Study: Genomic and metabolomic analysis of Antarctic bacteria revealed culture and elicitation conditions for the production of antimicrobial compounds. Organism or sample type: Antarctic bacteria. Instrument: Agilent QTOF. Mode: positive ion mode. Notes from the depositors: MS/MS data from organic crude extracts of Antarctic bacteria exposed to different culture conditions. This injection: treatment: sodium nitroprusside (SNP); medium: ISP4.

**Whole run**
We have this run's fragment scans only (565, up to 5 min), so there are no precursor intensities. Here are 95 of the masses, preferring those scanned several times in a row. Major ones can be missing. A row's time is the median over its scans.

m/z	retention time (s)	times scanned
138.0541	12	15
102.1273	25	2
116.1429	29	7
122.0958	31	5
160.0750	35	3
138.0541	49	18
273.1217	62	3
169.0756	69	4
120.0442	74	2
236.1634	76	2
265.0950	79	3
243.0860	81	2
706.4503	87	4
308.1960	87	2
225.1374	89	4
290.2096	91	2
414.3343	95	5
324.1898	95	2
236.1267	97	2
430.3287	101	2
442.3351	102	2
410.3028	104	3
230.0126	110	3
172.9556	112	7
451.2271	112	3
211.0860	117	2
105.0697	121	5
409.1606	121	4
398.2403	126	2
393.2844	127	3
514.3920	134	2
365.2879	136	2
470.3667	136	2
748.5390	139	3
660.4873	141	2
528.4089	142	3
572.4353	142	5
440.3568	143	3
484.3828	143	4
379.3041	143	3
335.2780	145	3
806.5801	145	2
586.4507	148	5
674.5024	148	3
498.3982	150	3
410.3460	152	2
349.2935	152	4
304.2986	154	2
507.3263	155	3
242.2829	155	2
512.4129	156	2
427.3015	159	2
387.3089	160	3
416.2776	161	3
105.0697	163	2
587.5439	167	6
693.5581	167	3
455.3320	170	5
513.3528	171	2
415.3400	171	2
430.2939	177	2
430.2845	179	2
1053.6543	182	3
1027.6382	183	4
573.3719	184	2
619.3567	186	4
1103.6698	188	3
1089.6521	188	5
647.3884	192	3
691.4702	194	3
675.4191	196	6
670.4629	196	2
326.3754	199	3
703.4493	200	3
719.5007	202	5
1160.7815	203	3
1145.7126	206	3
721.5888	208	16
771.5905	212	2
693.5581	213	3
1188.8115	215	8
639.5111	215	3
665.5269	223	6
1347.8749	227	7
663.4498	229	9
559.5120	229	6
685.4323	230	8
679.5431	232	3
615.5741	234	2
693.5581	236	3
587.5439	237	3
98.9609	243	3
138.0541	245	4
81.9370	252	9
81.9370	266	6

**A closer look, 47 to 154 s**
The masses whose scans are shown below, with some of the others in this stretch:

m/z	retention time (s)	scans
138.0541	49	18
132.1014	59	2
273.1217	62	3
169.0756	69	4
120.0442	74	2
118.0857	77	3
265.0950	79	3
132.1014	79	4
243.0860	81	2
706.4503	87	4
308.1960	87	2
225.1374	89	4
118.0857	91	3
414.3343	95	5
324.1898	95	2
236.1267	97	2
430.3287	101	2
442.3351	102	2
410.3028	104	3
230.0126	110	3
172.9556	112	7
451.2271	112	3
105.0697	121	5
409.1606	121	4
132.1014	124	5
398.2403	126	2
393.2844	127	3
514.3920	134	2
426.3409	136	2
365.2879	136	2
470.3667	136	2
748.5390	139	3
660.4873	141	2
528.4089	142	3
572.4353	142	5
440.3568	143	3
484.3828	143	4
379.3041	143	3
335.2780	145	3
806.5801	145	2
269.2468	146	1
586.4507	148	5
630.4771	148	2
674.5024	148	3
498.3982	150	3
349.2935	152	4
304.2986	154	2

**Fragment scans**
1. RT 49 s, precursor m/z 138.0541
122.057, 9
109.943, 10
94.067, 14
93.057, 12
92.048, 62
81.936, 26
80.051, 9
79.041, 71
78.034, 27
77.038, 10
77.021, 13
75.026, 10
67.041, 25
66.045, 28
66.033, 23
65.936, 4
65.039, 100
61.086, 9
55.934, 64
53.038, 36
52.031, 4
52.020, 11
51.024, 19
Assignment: The ion is C7H8NO2+. Estimated probability 1.00. Likely class: Pyridines and derivatives.
Peaks:
- 92.048 C6H6N+
- 80.051 C5H6N+
- 78.034 C5H4N+
- 77.038 C6H5+
- 66.033 C4H4N+
- 65.039 C5H5+
- 53.038 C4H5+
- 51.024 C4H3+

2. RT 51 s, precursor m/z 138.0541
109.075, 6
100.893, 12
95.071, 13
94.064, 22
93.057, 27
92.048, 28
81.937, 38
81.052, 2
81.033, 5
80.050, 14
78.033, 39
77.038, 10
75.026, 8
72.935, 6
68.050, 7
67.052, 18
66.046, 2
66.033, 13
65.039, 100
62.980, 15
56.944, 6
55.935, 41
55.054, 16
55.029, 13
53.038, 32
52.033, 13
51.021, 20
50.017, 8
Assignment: The ion is C7H8NO2+. Estimated probability 1.00. Likely class: Pyridines and derivatives.
Peaks:
- 94.064 C6H8N+
- 92.048 C6H6N+
- 81.033 C5H5O+
- 80.050 C5H6N+
- 78.033 C5H4N+
- 77.038 C6H5+
- 68.050 C4H6N+
- 66.033 C4H4N+
- 65.039 C5H5+
- 55.054 C4H7+
- 53.038 C4H5+

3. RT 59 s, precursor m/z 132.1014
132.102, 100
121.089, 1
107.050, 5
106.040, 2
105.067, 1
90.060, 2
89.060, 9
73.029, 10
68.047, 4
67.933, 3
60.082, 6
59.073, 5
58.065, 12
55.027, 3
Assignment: The ion is C6H14NO2+. Estimated probability 1.00.
Peaks:
- 132.102 C6H14NO2+ (precursor)
- 89.060 C4H9O2+
- 73.029 C3H5O2+
- 60.082 C3H10N+
- 58.065 C3H8N+

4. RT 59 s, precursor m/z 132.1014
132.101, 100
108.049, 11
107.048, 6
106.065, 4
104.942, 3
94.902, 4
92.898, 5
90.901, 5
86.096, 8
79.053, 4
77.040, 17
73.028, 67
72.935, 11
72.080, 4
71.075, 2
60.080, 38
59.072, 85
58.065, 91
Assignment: The ion is C6H14NO2+. Estimated probability 1.00. Likely class: Organonitrogen compounds.
Peaks:
- 132.101 C6H14NO2+ (precursor)
- 86.096 C5H12N+
- 73.028 C3H5O2+
- 60.080 C3H10N+
- 58.065 C3H8N+
Possible structures for C6H13NO2 [M+H]+ (probability):
- Beta-alanine betaine, C[N+](C)(C)CCC(=O)[O-], p=0.44
- something else, p=0.56

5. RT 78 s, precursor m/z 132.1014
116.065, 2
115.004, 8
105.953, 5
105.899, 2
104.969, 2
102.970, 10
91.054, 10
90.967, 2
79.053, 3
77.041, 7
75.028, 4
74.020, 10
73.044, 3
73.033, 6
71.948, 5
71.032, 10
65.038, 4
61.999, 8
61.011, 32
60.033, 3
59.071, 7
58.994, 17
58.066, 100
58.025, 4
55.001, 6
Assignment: The ion is C6H14NO2+. Estimated probability 1.00.
Peaks:
- 65.038 C5H5+
- 58.066 C3H8N+

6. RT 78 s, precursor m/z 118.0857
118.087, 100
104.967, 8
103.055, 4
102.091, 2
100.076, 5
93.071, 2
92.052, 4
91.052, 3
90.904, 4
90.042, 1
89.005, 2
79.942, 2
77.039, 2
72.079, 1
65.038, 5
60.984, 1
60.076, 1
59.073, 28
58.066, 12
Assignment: The ion is C5H12NO2+. Estimated probability 1.00.
Peaks:
- 118.087 C5H12NO2+ (precursor)
- 100.076 C5H10NO+
- 72.079 C4H10N+
- 65.038 C5H5+
- 58.066 C3H8N+

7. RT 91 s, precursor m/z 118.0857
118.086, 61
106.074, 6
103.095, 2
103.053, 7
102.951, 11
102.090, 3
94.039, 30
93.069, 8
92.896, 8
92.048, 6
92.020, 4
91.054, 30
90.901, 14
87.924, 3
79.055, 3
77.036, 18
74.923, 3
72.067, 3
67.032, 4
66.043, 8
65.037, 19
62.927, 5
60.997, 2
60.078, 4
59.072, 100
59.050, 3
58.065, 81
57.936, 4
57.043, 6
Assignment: The ion is C5H12NO2+. Estimated probability 0.96. Likely class: Carboxylic acids and derivatives.
Peaks:
- 118.086 C5H12NO2+ (precursor)
- 65.037 C5H5+
- 58.065 C3H8N+

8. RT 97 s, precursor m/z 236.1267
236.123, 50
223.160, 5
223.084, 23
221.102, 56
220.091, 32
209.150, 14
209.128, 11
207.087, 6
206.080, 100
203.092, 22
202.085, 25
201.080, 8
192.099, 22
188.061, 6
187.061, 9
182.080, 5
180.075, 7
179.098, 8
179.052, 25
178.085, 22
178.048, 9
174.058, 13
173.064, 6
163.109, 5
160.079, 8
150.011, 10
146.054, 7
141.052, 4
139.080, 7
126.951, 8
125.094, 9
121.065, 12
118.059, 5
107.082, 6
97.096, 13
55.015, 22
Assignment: Tentative composition C13H18NO3+. Estimated probability 0.84.
Peaks:
- 206.080 C11H12NO3+
- 202.085 C12H12NO2+
- 182.080 C9H12NO3+
- 178.085 C10H12NO2+
- 178.048 C9H8NO3+
- 121.065 C8H9O+

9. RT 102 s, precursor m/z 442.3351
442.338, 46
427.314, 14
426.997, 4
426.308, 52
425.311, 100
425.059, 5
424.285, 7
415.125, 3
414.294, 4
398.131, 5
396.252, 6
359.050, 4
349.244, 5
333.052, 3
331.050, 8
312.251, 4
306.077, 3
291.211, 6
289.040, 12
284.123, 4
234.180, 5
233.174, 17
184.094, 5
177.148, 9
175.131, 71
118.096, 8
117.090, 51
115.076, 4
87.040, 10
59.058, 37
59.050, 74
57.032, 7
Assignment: Tentative composition C21H48NO8+. Estimated probability 0.75.
Peaks:
- 442.338 C21H48NO8+ (precursor)
- 426.308 C20H44NO8+
- 425.311 C21H45O8+
- 233.174 C12H25O4+
- 177.148 C9H21O3+
- 175.131 C9H19O3+
- 117.090 C6H13O2+
- 59.050 C3H7O+
- 57.032 C3H5O+

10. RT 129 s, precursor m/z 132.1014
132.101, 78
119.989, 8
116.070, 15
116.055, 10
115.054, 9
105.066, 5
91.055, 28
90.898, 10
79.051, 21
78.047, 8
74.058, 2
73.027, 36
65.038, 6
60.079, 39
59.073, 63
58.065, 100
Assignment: The ion is C6H14NO2+. Estimated probability 1.00. Likely class: Organonitrogen compounds.
Peaks:
- 132.101 C6H14NO2+ (precursor)
- 116.070 C5H10NO2+
- 73.027 C3H5O2+
- 65.038 C5H5+
- 60.079 C3H10N+
- 58.065 C3H8N+
Possible structures for C6H13NO2 [M+H]+ (probability):
- Beta-alanine betaine, C[N+](C)(C)CCC(=O)[O-], p=0.43
- something else, p=0.57

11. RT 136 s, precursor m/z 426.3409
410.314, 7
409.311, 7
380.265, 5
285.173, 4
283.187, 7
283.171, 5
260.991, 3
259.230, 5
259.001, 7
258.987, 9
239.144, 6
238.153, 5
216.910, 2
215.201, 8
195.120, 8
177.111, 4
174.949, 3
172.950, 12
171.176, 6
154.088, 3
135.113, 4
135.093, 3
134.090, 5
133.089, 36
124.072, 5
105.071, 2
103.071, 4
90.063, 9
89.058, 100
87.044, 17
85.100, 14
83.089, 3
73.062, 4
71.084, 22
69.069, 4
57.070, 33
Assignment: The ion is C21H48NO7+. Estimated probability 0.98. Likely class: Organooxygen compounds.
Peaks:
- 409.311 C21H45O7+
- 215.201 C13H27O2+
- 177.111 C8H17O4+
- 89.058 C4H9O2+
- 87.044 C4H7O2+
- 85.100 C6H13+
- 71.084 C5H11+
- 69.069 C5H9+
- 57.070 C4H9+

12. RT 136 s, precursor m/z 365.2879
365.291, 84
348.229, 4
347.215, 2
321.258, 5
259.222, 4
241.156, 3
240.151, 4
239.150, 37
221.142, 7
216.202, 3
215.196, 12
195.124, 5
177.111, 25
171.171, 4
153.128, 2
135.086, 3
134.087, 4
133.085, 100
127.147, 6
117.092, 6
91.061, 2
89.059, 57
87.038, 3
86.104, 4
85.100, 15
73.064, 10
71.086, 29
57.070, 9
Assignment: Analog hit: Laureth-5 | CCCCCCCCCCCCOCCOCCOCCOCCOCCO | [M+H]+ | delta -42.0470 | -C3H6. 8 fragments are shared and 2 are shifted. Likely C19H40O6, observed as [M+H]+. Most simply C3H6 fewer (shorter chain), position undetermined. The scaffold is a hypothesis.
Peaks:
- 365.291 C19H41O6+ (precursor)
- 239.150 C10H23O6+
- 195.124 C8H19O5+
- 177.111 C8H17O4+
- 133.085 C6H13O3+
- 127.147 C9H19+
- 117.092 C6H13O2+
- 89.059 C4H9O2+
- 85.100 C6H13+
- 71.086 C5H11+
- 57.070 C4H9+

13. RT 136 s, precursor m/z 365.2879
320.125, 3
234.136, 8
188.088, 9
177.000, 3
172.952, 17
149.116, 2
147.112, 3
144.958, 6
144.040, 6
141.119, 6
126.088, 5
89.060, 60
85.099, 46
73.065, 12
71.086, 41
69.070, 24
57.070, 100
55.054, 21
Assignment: C19H41O6+; most likely C19H40O6 as [M+H]+. No structure assigned. Estimated probability 0.93.
Peaks:
- 89.060 C4H9O2+
- 85.099 C6H13+
- 73.065 C4H9O+
- 71.086 C5H11+
- 69.070 C5H9+
- 57.070 C4H9+
- 55.054 C4H7+

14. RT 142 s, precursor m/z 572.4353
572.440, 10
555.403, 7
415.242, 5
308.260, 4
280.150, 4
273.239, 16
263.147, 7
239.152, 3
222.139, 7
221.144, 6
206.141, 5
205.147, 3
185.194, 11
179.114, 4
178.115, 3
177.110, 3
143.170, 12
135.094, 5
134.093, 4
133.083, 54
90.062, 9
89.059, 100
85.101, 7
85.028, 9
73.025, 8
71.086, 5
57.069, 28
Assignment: C28H62NO10+; most likely C28H58O10 as [M+NH4]+. No structure assigned. Estimated probability 0.92. Likely class: Organooxygen compounds.
Peaks:
- 572.440 C28H62NO10+ (precursor)
- 555.403 C28H59O10+
- 273.239 C16H33O3+
- 263.147 C12H23O6+
- 89.059 C4H9O2+
- 85.101 C6H13+
- 85.028 C4H5O2+
- 71.086 C5H11+
- 57.069 C4H9+
Possible structures for C28H58O10 [M+NH4]+ (probability):
- CCCCCCCCCCOCCOCCOCCOCCOCCOCCOCCOCCOCCO, p=0.53
- CC(C)CCCCCCCOCCOCCOCCOCCOCCOCCOCCOCCOCCO, p=0.04
- something else, p=0.43

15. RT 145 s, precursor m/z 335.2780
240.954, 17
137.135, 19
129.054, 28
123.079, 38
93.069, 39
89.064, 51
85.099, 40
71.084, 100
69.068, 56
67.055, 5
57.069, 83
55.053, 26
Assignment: C18H39O5+; most likely C18H38O5 as [M+H]+. No structure assigned. Estimated probability 0.92. Likely class: Organooxygen compounds.
Peaks:
- 129.054 C6H9O3+
- 123.079 C8H11O+
- 93.069 C7H9+
- 85.099 C6H13+
- 71.084 C5H11+
- 69.068 C5H9+
- 67.055 C5H7+
- 57.069 C4H9+
- 55.053 C4H7+
Possible structures for C18H38O5 [M+H]+ (probability):
- 2-[2-[2-(2-decoxyethoxy)ethoxy]ethoxy]ethanol, CCCCCCCCCCOCCOCCOCCOCCO, p=0.46
- 2-[2-[2-[2-(3-methylnonoxy)ethoxy]ethoxy]ethoxy]ethanol, CCCCCCC(C)CCOCCOCCOCCOCCO, p=0.06
- something else, p=0.48

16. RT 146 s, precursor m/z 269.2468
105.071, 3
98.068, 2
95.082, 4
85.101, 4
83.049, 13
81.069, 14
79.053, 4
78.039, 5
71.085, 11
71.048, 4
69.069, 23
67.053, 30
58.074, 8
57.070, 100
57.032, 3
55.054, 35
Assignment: The ion is C17H33O2+. Estimated probability 1.00.
Peaks:
- 85.101 C6H13+
- 83.049 C5H7O+
- 81.069 C6H9+
- 79.053 C6H7+
- 71.085 C5H11+
- 69.069 C5H9+
- 67.053 C5H7+
- 57.070 C4H9+
- 55.054 C4H7+

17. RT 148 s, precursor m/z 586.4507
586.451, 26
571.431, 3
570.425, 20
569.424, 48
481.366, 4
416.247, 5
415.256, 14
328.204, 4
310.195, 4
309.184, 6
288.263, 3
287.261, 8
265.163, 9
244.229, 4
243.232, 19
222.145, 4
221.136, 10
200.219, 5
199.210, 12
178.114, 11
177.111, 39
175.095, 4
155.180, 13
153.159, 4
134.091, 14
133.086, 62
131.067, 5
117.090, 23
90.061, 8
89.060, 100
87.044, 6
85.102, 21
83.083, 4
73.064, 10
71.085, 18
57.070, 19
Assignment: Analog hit: Polidocanol | CCCCCCCCCCCCOCCOCCOCCOCCOCCOCCOCCOCCOCCO | [M+NH4]+ | delta -14.0157 | -CH2. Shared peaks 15, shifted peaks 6. Ion C29H64NO10+, neutral C29H60O10. The scaffold is a hypothesis.
Peaks:
- 586.451 C29H64NO10+ (precursor)
- 569.424 C29H61O10+
- 415.256 C18H39O10+
- 265.163 C12H25O6+
- 243.232 C15H31O2+
- 221.136 C10H21O5+
- 177.111 C8H17O4+
- 175.095 C8H15O4+
- 155.180 C11H23+
- 133.086 C6H13O3+
- 117.090 C6H13O2+
- 89.060 C4H9O2+
- 87.044 C4H7O2+
- 85.102 C6H13+
- 73.064 C4H9O+
- 71.085 C5H11+
- 57.070 C4H9+

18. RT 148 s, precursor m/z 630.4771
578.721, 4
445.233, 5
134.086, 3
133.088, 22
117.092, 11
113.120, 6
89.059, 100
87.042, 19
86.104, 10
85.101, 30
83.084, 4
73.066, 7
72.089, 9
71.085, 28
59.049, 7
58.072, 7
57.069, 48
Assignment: The ion is C31H68NO11+. Estimated probability 1.00. Likely class: Organooxygen compounds.
Peaks:
- 117.092 C6H13O2+
- 89.059 C4H9O2+
- 87.042 C4H7O2+
- 85.101 C6H13+
- 83.084 C6H11+
- 71.085 C5H11+
- 59.049 C3H7O+
- 57.069 C4H9+

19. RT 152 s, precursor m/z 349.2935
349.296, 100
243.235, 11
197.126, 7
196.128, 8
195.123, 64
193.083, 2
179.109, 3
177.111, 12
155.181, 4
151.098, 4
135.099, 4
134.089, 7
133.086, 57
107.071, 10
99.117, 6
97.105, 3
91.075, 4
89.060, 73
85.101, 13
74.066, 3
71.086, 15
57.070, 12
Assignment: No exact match. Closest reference: 3,6,9,12-Tetraoxatetracosan-1-ol, CCCCCCCCCCCCOCCOCCOCCOCCO ([M+H]+ 363.3105), shifted by -14.0157 (-CH2). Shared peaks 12, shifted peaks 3. So [M+H]+ of C19H40O5. Treat the relationship as a lead only.
Peaks:
- 349.296 C19H41O5+ (precursor)
- 195.123 C8H19O5+
- 151.098 C6H15O4+
- 107.071 C4H11O3+
- 99.117 C7H15+
- 85.101 C6H13+
- 71.086 C5H11+
- 57.070 C4H9+

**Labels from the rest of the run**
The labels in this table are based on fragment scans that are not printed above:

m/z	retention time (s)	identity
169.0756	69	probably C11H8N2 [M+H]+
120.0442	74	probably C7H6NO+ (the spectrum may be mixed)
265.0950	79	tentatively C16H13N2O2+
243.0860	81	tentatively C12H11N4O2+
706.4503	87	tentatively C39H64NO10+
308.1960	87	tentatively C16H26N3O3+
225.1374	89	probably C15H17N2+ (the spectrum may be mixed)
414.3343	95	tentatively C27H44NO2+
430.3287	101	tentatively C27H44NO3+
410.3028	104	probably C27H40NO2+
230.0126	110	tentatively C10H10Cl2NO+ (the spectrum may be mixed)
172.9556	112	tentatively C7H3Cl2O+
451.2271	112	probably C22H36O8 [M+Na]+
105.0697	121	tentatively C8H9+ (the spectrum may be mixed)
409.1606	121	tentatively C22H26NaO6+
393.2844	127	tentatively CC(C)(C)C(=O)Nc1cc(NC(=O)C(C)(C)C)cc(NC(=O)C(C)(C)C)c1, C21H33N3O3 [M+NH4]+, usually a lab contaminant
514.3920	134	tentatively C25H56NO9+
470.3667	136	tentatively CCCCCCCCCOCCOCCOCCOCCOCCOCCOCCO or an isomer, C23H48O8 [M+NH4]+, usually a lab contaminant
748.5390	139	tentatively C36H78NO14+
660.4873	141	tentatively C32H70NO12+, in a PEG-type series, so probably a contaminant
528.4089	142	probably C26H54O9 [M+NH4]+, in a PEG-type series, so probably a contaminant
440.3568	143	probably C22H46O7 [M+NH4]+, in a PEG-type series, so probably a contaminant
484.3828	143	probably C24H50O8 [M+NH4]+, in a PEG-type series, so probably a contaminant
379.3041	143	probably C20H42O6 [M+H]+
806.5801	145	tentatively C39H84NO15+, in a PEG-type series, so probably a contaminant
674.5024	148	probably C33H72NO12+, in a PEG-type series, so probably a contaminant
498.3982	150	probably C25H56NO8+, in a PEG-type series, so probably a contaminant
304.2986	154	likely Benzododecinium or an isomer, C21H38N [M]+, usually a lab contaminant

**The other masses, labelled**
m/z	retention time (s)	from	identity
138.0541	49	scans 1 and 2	C7H8NO2+
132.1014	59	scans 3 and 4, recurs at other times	C6H14NO2+ (perhaps background, or a peak's tail)
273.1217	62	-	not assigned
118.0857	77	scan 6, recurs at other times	C5H12NO2+ (perhaps background, or a peak's tail)
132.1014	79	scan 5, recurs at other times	C6H14NO2+ (perhaps background, or a peak's tail)
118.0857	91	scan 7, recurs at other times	C5H12NO2+ (perhaps background, or a peak's tail)
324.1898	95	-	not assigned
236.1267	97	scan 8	tentatively C13H18NO3+
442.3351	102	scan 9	tentatively C21H48NO8+
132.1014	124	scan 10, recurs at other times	C6H14NO2+ (perhaps background, or a peak's tail)
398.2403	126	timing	probably [M+Na]+ of the molecule that gives 393.2844 (C21H33N3O3), usually a lab contaminant
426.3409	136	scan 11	C21H48NO7+
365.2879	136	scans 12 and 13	probably C19H40O6 [M+H]+
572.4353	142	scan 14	probably C28H58O10 [M+NH4]+, in a PEG-type series, so probably a contaminant
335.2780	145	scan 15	probably C18H38O5 [M+H]+
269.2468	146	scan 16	C17H33O2+
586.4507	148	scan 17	probably C29H60O10 [M+NH4]+, in a PEG-type series, so probably a contaminant
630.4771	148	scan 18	C31H68NO11+, in a PEG-type series, so probably a contaminant
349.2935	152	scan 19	probably C19H40O5 [M+H]+

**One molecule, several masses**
- At 127 s, 2 masses probably come from one molecule, tentatively CC(C)(C)C(=O)Nc1cc(NC(=O)C(C)(C)C)cc(NC(=O)C(C)(C)C)c1 (C21H33N3O3), usually a lab contaminant: 393.2844 [M+NH4]+ and 398.2403 [M+Na]+.